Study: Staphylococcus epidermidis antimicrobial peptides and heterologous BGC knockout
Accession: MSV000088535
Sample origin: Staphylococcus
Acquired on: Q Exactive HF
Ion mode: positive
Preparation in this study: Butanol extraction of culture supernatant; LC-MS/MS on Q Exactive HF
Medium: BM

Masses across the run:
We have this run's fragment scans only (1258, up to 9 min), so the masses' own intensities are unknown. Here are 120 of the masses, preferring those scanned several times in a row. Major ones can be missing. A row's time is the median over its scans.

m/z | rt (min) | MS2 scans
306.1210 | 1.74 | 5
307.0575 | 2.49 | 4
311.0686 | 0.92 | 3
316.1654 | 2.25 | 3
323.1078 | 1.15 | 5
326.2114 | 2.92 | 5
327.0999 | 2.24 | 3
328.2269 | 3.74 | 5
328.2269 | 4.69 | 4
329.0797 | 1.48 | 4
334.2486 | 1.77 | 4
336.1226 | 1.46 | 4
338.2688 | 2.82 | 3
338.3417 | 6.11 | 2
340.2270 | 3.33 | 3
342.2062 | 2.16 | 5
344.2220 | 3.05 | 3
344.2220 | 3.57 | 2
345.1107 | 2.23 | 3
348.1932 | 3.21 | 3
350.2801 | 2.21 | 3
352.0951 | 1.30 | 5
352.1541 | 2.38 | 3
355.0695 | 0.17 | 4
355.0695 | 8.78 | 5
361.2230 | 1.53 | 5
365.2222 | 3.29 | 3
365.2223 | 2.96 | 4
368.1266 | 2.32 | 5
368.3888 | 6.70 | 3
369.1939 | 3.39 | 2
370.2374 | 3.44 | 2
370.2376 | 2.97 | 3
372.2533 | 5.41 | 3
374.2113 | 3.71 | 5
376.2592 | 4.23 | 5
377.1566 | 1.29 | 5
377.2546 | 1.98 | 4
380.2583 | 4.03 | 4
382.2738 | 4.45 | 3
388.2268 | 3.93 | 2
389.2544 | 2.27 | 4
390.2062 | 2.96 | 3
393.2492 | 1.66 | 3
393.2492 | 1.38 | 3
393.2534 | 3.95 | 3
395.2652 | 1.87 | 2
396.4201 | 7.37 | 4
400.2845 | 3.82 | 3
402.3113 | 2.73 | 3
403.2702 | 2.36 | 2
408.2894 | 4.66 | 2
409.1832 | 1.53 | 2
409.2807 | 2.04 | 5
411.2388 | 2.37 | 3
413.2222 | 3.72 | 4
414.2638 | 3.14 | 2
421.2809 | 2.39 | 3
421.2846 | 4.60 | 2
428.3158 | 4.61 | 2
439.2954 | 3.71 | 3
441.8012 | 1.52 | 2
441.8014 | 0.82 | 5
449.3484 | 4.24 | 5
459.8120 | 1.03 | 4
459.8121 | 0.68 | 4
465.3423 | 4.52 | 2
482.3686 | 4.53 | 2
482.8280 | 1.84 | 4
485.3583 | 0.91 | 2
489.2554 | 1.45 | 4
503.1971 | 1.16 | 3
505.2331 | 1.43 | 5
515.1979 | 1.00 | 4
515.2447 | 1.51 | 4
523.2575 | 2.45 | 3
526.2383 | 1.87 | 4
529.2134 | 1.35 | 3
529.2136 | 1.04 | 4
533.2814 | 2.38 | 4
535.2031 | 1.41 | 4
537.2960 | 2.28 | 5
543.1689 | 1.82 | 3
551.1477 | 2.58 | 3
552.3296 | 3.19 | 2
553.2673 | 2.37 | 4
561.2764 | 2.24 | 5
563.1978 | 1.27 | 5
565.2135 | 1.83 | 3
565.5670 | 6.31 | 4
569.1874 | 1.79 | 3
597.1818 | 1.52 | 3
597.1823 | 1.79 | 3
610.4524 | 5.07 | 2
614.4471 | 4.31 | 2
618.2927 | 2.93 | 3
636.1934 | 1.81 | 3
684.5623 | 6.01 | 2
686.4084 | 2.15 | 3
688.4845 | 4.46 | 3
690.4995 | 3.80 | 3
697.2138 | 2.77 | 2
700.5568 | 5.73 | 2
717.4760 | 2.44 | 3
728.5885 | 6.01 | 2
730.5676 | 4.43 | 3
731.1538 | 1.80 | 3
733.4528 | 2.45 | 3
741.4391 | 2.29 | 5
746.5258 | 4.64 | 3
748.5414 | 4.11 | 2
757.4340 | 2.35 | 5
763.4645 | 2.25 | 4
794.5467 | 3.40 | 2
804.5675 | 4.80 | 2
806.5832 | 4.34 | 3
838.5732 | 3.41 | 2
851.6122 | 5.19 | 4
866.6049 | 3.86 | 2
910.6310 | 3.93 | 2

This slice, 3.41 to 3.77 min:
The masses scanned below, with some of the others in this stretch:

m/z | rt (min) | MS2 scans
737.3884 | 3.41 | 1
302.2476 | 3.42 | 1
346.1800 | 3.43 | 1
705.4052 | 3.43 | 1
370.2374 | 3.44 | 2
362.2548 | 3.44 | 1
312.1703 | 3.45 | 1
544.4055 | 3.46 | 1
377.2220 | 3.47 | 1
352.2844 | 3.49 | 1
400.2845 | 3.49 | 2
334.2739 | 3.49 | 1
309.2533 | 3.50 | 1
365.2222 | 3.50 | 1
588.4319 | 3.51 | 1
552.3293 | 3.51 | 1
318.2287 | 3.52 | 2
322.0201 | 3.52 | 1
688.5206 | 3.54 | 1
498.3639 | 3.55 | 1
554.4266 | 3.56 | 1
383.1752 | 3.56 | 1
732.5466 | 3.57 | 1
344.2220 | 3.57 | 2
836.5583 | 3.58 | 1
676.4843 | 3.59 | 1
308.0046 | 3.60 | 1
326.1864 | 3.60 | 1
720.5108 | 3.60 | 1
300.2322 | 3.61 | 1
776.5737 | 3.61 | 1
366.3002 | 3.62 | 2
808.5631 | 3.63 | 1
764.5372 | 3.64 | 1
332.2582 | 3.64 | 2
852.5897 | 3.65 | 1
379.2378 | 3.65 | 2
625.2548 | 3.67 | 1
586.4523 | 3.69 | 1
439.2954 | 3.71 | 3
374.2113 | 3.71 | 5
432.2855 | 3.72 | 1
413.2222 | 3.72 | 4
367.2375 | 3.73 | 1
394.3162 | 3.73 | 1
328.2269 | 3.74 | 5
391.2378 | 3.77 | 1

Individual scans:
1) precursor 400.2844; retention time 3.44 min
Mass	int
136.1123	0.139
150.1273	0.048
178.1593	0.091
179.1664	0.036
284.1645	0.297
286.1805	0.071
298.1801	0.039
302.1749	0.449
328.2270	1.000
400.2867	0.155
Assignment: Composition C25H38NO3+; not identified further.

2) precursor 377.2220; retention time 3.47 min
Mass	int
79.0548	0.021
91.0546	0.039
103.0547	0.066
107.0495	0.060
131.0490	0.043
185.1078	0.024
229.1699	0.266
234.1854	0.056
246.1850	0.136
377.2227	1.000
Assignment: C24H29N2O2+; most likely C24H28N2O2 as [M+H]+. No structure assigned.
Assigned peaks:
- 79.0548: C6H7+
- 91.0546: C7H7+
- 103.0547: C8H7+
- 107.0495: C7H7O+
- 131.0490: C9H7O+
- 185.1078: C12H13N2+
- 229.1699: C15H21N2+
- 234.1854: C15H24NO+
- 246.1850: C16H24NO+
- 377.2227: C24H29N2O2+ precursor

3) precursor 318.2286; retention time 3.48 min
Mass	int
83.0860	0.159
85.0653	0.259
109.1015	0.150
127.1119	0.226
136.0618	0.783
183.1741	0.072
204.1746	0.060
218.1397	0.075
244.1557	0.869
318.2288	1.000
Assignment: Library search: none. Candidate ion formulas, none certain: C17H28N5O+, score 0.38. Fragments with one fitting formula: 136.0618 C5H6N5+, 127.1119 C8H15O+, 109.1015 C8H13+, 85.0653 C5H9O+, 83.0860 C6H11+. Commonly read as 136.0618 (protonated adenine), though other structures fit.

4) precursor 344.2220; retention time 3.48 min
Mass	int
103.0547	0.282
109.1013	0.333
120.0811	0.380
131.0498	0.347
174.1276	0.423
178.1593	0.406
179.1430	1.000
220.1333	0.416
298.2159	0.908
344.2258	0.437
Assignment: Composition C21H30NO3+; not identified further.
Assigned peaks:
- 103.0547: C8H7+
- 109.1013: C8H13+
- 120.0811: C8H10N+
- 131.0498: C9H7O+
- 174.1276: C12H16N+
- 178.1593: C12H20N+
- 179.1430: C12H19O+
- 220.1333: C13H18NO2+
- 344.2258: C21H30NO3+ precursor

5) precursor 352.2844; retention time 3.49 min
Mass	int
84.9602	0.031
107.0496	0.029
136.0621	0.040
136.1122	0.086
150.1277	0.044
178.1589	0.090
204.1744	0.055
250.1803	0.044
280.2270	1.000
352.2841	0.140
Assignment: Composition C21H38NO3+; not identified further.
Assigned peaks:
- 136.1122: C9H14N+
- 150.1277: C10H16N+
- 178.1589: C12H20N+
- 204.1744: C14H22N+
- 250.1803: C15H24NO2+
- 280.2270: C17H30NO2+
- 352.2841: C21H38NO3+ precursor

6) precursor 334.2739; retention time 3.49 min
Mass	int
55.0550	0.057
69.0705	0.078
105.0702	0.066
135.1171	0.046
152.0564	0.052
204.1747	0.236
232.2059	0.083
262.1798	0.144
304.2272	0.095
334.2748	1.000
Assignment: Composition C21H36NO2+; not identified further.
Assigned peaks:
- 55.0550: C4H7+
- 69.0705: C5H9+
- 105.0702: C8H9+
- 135.1171: C10H15+
- 204.1747: C14H22N+
- 232.2059: C16H26N+
- 304.2272: C19H30NO2+
- 334.2748: C21H36NO2+ precursor

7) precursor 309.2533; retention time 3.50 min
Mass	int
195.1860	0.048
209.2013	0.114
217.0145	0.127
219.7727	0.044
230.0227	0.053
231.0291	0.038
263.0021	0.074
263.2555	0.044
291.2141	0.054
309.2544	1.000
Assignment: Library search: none. No confident formula.

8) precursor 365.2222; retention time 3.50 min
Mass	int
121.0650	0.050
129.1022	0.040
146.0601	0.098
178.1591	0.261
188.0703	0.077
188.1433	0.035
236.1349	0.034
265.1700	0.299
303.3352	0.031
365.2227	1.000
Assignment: Ion formula probably C23H29N2O2+.
Assigned peaks:
- 121.0650: C8H9O+
- 129.1022: C6H13N2O+
- 146.0601: C9H8NO+
- 178.1591: C12H20N+
- 188.0703: C11H10NO2+
- 188.1433: C13H18N+
- 265.1700: C18H21N2+
- 365.2227: C23H29N2O2+ precursor

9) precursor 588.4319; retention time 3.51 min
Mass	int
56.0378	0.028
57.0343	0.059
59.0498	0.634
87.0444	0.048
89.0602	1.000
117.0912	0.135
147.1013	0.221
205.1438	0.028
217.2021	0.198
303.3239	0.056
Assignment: Ion formula probably C28H62NO11+.
Possible structures for C28H58O11 [M+NH4]+ (probability):
- CC(CO)OCC(C)OCC(C)OCC(C)OCC(C)OCC(C)OCC(C)OCC(C)OCCOCCO (in silico): 0.13
- other: 0.87
Assigned peaks:
- 57.0343: C3H5O+
- 59.0498: C3H7O+
- 87.0444: C4H7O2+
- 89.0602: C4H9O2+
- 117.0912: C6H13O2+
- 147.1013: C7H15O3+

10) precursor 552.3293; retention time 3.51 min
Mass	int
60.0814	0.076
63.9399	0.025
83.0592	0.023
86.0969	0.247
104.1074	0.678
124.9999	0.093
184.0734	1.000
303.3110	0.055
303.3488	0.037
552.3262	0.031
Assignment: Tentatively the lipid LPC 18:2;O2 (C26H50NO9P, [M+H]+).
Assigned peaks:
- 60.0814: C3H10N+
- 86.0969: C5H12N+
- 104.1074: C5H14NO+
- 124.9999: C2H6O4P+
- 184.0734: C5H15NO4P+
- 552.3262: C26H51NO9P+ precursor

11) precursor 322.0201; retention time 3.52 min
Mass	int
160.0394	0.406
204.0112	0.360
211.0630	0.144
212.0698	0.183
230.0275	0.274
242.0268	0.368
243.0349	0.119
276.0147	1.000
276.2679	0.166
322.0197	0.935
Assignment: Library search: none. No confident formula. Mass differences fit CH2O2 to 276.0147.

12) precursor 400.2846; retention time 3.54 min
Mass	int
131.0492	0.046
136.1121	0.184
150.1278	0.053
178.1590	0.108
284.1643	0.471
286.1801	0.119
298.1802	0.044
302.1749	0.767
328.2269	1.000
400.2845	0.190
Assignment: Composition C25H38NO3+; not identified further.
Assigned peaks:
- 131.0492: C9H7O+
- 136.1121: C9H14N+
- 150.1278: C10H16N+
- 178.1590: C12H20N+
- 284.1643: C18H22NO2+
- 286.1801: C18H24NO2+
- 298.1802: C19H24NO2+
- 302.1749: C18H24NO3+
- 400.2845: C25H38NO3+ precursor

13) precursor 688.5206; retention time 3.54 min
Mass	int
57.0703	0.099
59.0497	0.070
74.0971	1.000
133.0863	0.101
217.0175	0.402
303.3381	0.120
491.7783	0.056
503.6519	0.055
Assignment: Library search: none. No confident formula. Fragments with one fitting formula: 133.0863 C6H13O3+, 74.0971 C4H12N+, 59.0497 C3H7O+, 57.0703 C4H9+.

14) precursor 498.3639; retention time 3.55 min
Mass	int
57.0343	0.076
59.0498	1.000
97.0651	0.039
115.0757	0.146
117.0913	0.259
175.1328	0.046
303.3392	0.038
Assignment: C24H52NO9+; most likely C24H48O9 as [M+NH4]+. No structure assigned. Likely class: Organooxygen compounds.
Assigned peaks:
- 57.0343: C3H5O+
- 59.0498: C3H7O+
- 115.0757: C6H11O2+
- 117.0913: C6H13O2+
- 175.1328: C9H19O3+

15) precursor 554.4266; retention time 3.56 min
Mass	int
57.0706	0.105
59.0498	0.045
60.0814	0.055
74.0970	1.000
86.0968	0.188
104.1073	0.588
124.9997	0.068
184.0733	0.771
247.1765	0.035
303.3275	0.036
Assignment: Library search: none. No confident formula. Fragments with one fitting formula: 104.1073 C5H14NO+, 86.0968 C5H12N+, 74.0970 C4H12N+, 60.0814 C3H10N+. Commonly read as 104.1073 (choline), though other structures fit.

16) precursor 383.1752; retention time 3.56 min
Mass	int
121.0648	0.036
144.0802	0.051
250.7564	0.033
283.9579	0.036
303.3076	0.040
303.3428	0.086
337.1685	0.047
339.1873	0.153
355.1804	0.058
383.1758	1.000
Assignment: C25H23N2O2+; most likely C25H22N2O2 as [M+H]+. No structure assigned.

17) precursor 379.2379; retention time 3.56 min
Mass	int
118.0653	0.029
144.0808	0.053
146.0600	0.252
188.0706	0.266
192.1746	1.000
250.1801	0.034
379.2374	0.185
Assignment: Composition C24H31N2O2+; not identified further.
Assigned peaks:
- 144.0808: C10H10N+
- 146.0600: C9H8NO+
- 188.0706: C11H10NO2+
- 192.1746: C13H22N+
- 379.2374: C24H31N2O2+ precursor

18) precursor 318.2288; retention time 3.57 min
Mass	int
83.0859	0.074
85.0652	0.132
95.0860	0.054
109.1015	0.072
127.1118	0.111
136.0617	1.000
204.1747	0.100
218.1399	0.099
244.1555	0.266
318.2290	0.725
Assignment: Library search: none. Candidate ion formulas, none certain: C17H28N5O+, score 0.69. If right, neutral C17H27N5O, [M+H]+. Assuming C17H28N5O+: assigned product ions: 244.1555 C13H18N5+, 218.1399 C11H16N5+, 204.1747 C14H22N+, 136.0617 C5H6N5+, 127.1118 C8H15O+, 109.1015 C8H13+, 95.0860 C7H11+, 85.0652 C5H9O+, 83.0859 C6H11+.

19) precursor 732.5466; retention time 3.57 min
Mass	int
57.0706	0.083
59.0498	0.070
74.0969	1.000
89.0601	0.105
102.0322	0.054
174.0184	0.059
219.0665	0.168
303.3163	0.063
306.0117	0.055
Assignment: Ion formula probably C36H78NO13+. The call may need more than this one scan.
Assigned peaks:
- 57.0706: C4H9+
- 59.0498: C3H7O+
- 89.0601: C4H9O2+
- 219.0665: C12H11O4+

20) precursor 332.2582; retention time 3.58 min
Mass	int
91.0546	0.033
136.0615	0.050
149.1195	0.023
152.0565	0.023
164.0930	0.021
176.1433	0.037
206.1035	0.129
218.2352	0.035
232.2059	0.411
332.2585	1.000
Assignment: Ion formula probably C21H34NO2+.
Assigned peaks:
- 91.0546: C7H7+
- 176.1433: C12H18N+
- 232.2059: C16H26N+
- 332.2585: C21H34NO2+ precursor

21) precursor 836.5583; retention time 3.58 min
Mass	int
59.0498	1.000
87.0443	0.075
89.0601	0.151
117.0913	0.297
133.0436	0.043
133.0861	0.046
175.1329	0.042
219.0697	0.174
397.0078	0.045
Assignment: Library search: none. No confident formula. Fragments with one fitting formula: 117.0913 C6H13O2+, 89.0601 C4H9O2+, 87.0443 C4H7O2+. Commonly read as 89.0601 (polyethylene glycol unit), though other structures fit.

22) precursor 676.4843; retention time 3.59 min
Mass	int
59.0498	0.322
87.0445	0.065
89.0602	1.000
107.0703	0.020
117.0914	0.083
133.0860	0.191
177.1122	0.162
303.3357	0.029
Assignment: Tentatively CCCCCCCCOCCOCCOCCOCCOCCOCCOCCOCCOCCOCCOCCOCCO (C32H66O13, [M+NH4]+).
Possible structures for C32H66O13 [M+NH4]+ (probability):
- CCCCCCCCOCCOCCOCCOCCOCCOCCOCCOCCOCCOCCOCCOCCO: 0.68
- other: 0.32
Assigned peaks:
- 59.0498: C3H7O+
- 87.0445: C4H7O2+
- 89.0602: C4H9O2+
- 117.0914: C6H13O2+
- 133.0860: C6H13O3+
- 177.1122: C8H17O4+

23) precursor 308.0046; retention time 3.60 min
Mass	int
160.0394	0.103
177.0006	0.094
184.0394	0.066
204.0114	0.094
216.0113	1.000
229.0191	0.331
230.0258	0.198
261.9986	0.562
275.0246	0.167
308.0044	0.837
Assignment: C13H10NO4S2+; most likely C13H9NO4S2 as [M+H]+. No structure assigned.
Assigned peaks:
- 160.0394: C9H6NO2+
- 177.0006: C9H5O2S+
- 184.0394: C11H6NO2+
- 204.0114: C10H6NO2S+
- 216.0113: C11H6NO2S+
- 229.0191: C12H7NO2S+•
- 275.0246: C13H9NO4S+•
- 308.0044: C13H10NO4S2+ precursor

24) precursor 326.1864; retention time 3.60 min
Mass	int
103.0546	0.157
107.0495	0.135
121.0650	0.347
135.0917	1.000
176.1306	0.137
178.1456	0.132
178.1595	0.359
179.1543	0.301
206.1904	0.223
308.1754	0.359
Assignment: C19H24N3O2+; most likely C19H23N3O2 as [M+H]+. No structure assigned.
Assigned peaks:
- 103.0546: C8H7+
- 107.0495: C7H7O+
- 121.0650: C8H9O+
- 135.0917: C8H11N2+
- 176.1306: C11H16N2+•
- 178.1595: C12H20N+
- 179.1543: C11H19N2+

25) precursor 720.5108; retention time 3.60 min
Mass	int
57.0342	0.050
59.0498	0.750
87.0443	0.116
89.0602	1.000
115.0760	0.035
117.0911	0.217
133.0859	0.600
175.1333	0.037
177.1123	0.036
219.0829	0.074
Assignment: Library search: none. No confident formula. Fragments with one fitting formula: 133.0859 C6H13O3+, 117.0911 C6H13O2+, 89.0602 C4H9O2+, 87.0443 C4H7O2+. Commonly read as 133.0859 (polyethylene glycol unit), 89.0602 (polyethylene glycol unit), though other structures fit.

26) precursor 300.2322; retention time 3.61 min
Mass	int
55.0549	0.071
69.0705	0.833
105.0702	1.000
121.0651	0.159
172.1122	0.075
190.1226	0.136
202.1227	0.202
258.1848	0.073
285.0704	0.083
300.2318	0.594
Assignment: Composition C20H30NO+; not identified further.
Assigned peaks:
- 55.0549: C4H7+
- 69.0705: C5H9+
- 105.0702: C8H9+
- 121.0651: C8H9O+
- 172.1122: C12H14N+
- 190.1226: C12H16NO+
- 202.1227: C13H16NO+
- 300.2318: C20H30NO+ precursor

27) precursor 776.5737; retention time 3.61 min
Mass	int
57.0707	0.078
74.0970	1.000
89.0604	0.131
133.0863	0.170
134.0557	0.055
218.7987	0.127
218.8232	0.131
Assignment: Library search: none. No confident formula. Fragments with one fitting formula: 133.0863 C6H13O3+, 89.0604 C4H9O2+, 74.0970 C4H12N+. Commonly read as 133.0863 (polyethylene glycol unit), though other structures fit.

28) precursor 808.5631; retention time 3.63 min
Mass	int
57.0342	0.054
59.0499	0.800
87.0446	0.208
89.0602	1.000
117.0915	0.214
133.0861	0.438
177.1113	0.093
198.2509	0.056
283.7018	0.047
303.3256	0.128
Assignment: Ion formula probably C38H82NO16+.
Possible structures for C38H78O16 [M+NH4]+ (probability):
- OCCOCCOCCOCCOCCOCCOCCOCCCCCCCCCCOCCOCCOCCOCCOCCOCCOCCO (in silico): 0.12
- CCCCCCCCOCCOCCOCCOCCOCCOCCOCCOCCOCCOCCOCCOCCOCCOCCOCCO: 0.11
- other: 0.77
Assigned peaks:
- 57.0342: C3H5O+
- 59.0499: C3H7O+
- 87.0446: C4H7O2+
- 89.0602: C4H9O2+
- 117.0915: C6H13O2+
- 133.0861: C6H13O3+

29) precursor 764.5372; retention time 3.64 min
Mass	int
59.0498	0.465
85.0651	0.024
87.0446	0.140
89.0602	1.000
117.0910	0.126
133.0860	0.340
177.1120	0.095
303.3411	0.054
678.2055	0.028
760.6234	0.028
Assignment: Ion formula probably C36H78NO15+.
Assigned peaks:
- 59.0498: C3H7O+
- 87.0446: C4H7O2+
- 89.0602: C4H9O2+
- 117.0910: C6H13O2+
- 133.0860: C6H13O3+
- 177.1120: C8H17O4+

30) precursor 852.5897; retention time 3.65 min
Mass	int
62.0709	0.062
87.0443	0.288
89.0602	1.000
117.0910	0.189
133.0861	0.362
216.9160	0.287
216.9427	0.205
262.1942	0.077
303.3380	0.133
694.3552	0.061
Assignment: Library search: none. No confident formula. Fragments with one fitting formula: 133.0861 C6H13O3+, 117.0910 C6H13O2+, 89.0602 C4H9O2+, 87.0443 C4H7O2+. Commonly read as 133.0861 (polyethylene glycol unit), 89.0602 (polyethylene glycol unit), though other structures fit.

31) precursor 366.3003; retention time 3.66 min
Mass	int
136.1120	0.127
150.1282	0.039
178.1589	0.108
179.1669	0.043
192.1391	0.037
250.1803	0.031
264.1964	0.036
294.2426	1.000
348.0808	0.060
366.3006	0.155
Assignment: Composition C22H40NO3+; not identified further.
Assigned peaks:
- 136.1120: C9H14N+
- 178.1589: C12H20N+
- 294.2426: C18H32NO2+
- 366.3006: C22H40NO3+ precursor

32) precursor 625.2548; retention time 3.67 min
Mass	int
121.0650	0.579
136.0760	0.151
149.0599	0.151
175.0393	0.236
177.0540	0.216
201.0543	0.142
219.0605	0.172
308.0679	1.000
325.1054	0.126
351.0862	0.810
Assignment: C36H37N2O8+; most likely C36H36N2O8 as [M+H]+. No structure assigned.
Possible structures for C36H36N2O8 [M+H]+ (probability):
- COc1cc(C=C(Oc2ccc(C=CC(=O)NCCc3ccc(O)cc3)cc2OC)C(=O)NCCc2ccc(O)cc2)ccc1O: 0.19
- COc1ccc(C=C(Oc2ccc(C=CC(=O)NCCc3ccc(O)cc3)cc2OC)C(=O)NCCc2ccc(O)cc2)cc1O: 0.08
- Grossamide or its isomer, COc1cc(C2Oc3c(OC)cc(C=CC(=O)NCCc4ccc(O)cc4)cc3C2C(=O)NCCc2ccc(O)cc2)ccc1O: 0.07
- other: 0.66
Assigned peaks:
- 121.0650: C8H9O+
- 136.0760: C8H10NO+
- 149.0599: C9H9O2+
- 175.0393: C10H7O3+
- 201.0543: C12H9O3+
- 308.0679: C18H12O5+•
- 351.0862: C20H15O6+

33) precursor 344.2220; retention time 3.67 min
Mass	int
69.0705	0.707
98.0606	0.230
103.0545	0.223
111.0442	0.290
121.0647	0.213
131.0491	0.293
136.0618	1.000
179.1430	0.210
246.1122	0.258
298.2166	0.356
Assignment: Composition C21H30NO3+; not identified further.
Assigned peaks:
- 69.0705: C5H9+
- 98.0606: C5H8NO+
- 103.0545: C8H7+
- 111.0442: C6H7O2+
- 121.0647: C8H9O+
- 131.0491: C9H7O+
- 179.1430: C12H19O+
- 246.1122: C14H16NO3+
- 298.2166: C20H28NO+

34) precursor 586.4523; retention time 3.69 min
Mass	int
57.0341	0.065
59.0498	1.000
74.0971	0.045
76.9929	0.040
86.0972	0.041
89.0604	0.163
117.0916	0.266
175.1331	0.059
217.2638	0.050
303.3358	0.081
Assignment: C29H64NO10+; most likely C29H60O10 as [M+NH4]+. No structure assigned.
Possible structures for C29H60O10 [M+NH4]+ (probability):
- CCOC(C)COC(C)COC(C)COC(C)COC(C)COC(C)COC(C)COC(C)COC(C)CO: 0.24
- CCOCC(C)OCC(C)OCC(C)OCC(C)OCC(C)OCC(C)OCC(C)OCC(C)OCC(C)O: 0.07
- other: 0.69
Assigned peaks:
- 57.0341: C3H5O+
- 59.0498: C3H7O+
- 89.0604: C4H9O2+
- 117.0916: C6H13O2+
- 175.1331: C9H19O3+

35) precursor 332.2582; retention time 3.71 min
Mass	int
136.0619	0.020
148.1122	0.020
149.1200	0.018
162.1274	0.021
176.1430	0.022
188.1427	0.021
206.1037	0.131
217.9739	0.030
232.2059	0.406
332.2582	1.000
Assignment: Ion formula probably C21H34NO2+.
Assigned peaks:
- 148.1122: C10H14N+
- 162.1274: C11H16N+
- 176.1430: C12H18N+
- 232.2059: C16H26N+
- 332.2582: C21H34NO2+ precursor

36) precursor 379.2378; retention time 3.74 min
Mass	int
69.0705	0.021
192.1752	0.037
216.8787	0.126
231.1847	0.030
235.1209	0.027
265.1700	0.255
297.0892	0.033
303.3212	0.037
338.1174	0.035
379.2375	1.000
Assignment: Composition C24H31N2O2+; not identified further. A better scan would help confirm this.
Assigned peaks:
- 69.0705: C5H9+
- 192.1752: C13H22N+
- 265.1700: C18H21N2+
- 379.2375: C24H31N2O2+ precursor

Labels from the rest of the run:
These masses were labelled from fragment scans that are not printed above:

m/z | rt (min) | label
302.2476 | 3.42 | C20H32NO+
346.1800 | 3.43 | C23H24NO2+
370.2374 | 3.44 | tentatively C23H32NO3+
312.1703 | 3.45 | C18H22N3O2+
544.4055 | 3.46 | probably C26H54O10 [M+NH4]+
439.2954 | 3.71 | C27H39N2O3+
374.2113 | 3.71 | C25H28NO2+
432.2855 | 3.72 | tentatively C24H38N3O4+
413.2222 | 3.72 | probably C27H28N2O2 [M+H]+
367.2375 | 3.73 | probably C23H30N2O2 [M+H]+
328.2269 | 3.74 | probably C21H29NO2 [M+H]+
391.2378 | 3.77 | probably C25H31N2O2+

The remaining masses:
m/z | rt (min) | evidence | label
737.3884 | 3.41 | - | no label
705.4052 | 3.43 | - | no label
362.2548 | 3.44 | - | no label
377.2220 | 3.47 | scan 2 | probably C24H28N2O2 [M+H]+
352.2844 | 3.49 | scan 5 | C21H38NO3+
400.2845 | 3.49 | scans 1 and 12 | probably C25H38NO3+
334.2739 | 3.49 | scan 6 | C21H36NO2+
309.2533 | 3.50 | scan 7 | no label
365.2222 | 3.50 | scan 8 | tentatively C23H29N2O2+
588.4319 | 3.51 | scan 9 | tentatively C28H62NO11+
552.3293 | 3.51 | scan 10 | tentatively LPC 18:2;O2, C26H50NO9P [M+H]+
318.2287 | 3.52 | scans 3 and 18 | no label
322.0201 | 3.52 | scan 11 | no label
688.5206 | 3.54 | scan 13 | no label
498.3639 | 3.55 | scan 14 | probably C24H48O9 [M+NH4]+
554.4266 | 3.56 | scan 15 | no label
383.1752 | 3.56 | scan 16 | probably C25H22N2O2 [M+H]+
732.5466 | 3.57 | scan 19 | tentatively C36H78NO13+
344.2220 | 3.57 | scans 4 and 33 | C21H30NO3+
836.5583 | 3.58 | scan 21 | no label
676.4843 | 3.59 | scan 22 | tentatively CCCCCCCCOCCOCCOCCOCCOCCOCCOCCOCCOCCOCCOCCOCCO, C32H66O13 [M+NH4]+, usually a lab contaminant
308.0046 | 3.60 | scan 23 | probably C13H9NO4S2 [M+H]+
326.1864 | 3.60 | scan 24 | probably C19H23N3O2 [M+H]+
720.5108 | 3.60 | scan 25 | no label
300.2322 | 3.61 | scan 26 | C20H30NO+
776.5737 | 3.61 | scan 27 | no label
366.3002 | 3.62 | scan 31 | C22H40NO3+
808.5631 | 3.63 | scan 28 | tentatively C38H82NO16+
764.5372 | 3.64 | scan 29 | tentatively C36H78NO15+
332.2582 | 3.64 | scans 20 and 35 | tentatively C21H34NO2+
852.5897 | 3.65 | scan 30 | no label
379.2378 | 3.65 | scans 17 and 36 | C24H31N2O2+
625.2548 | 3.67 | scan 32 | probably C36H36N2O8 [M+H]+
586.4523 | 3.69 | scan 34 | probably C29H60O10 [M+NH4]+
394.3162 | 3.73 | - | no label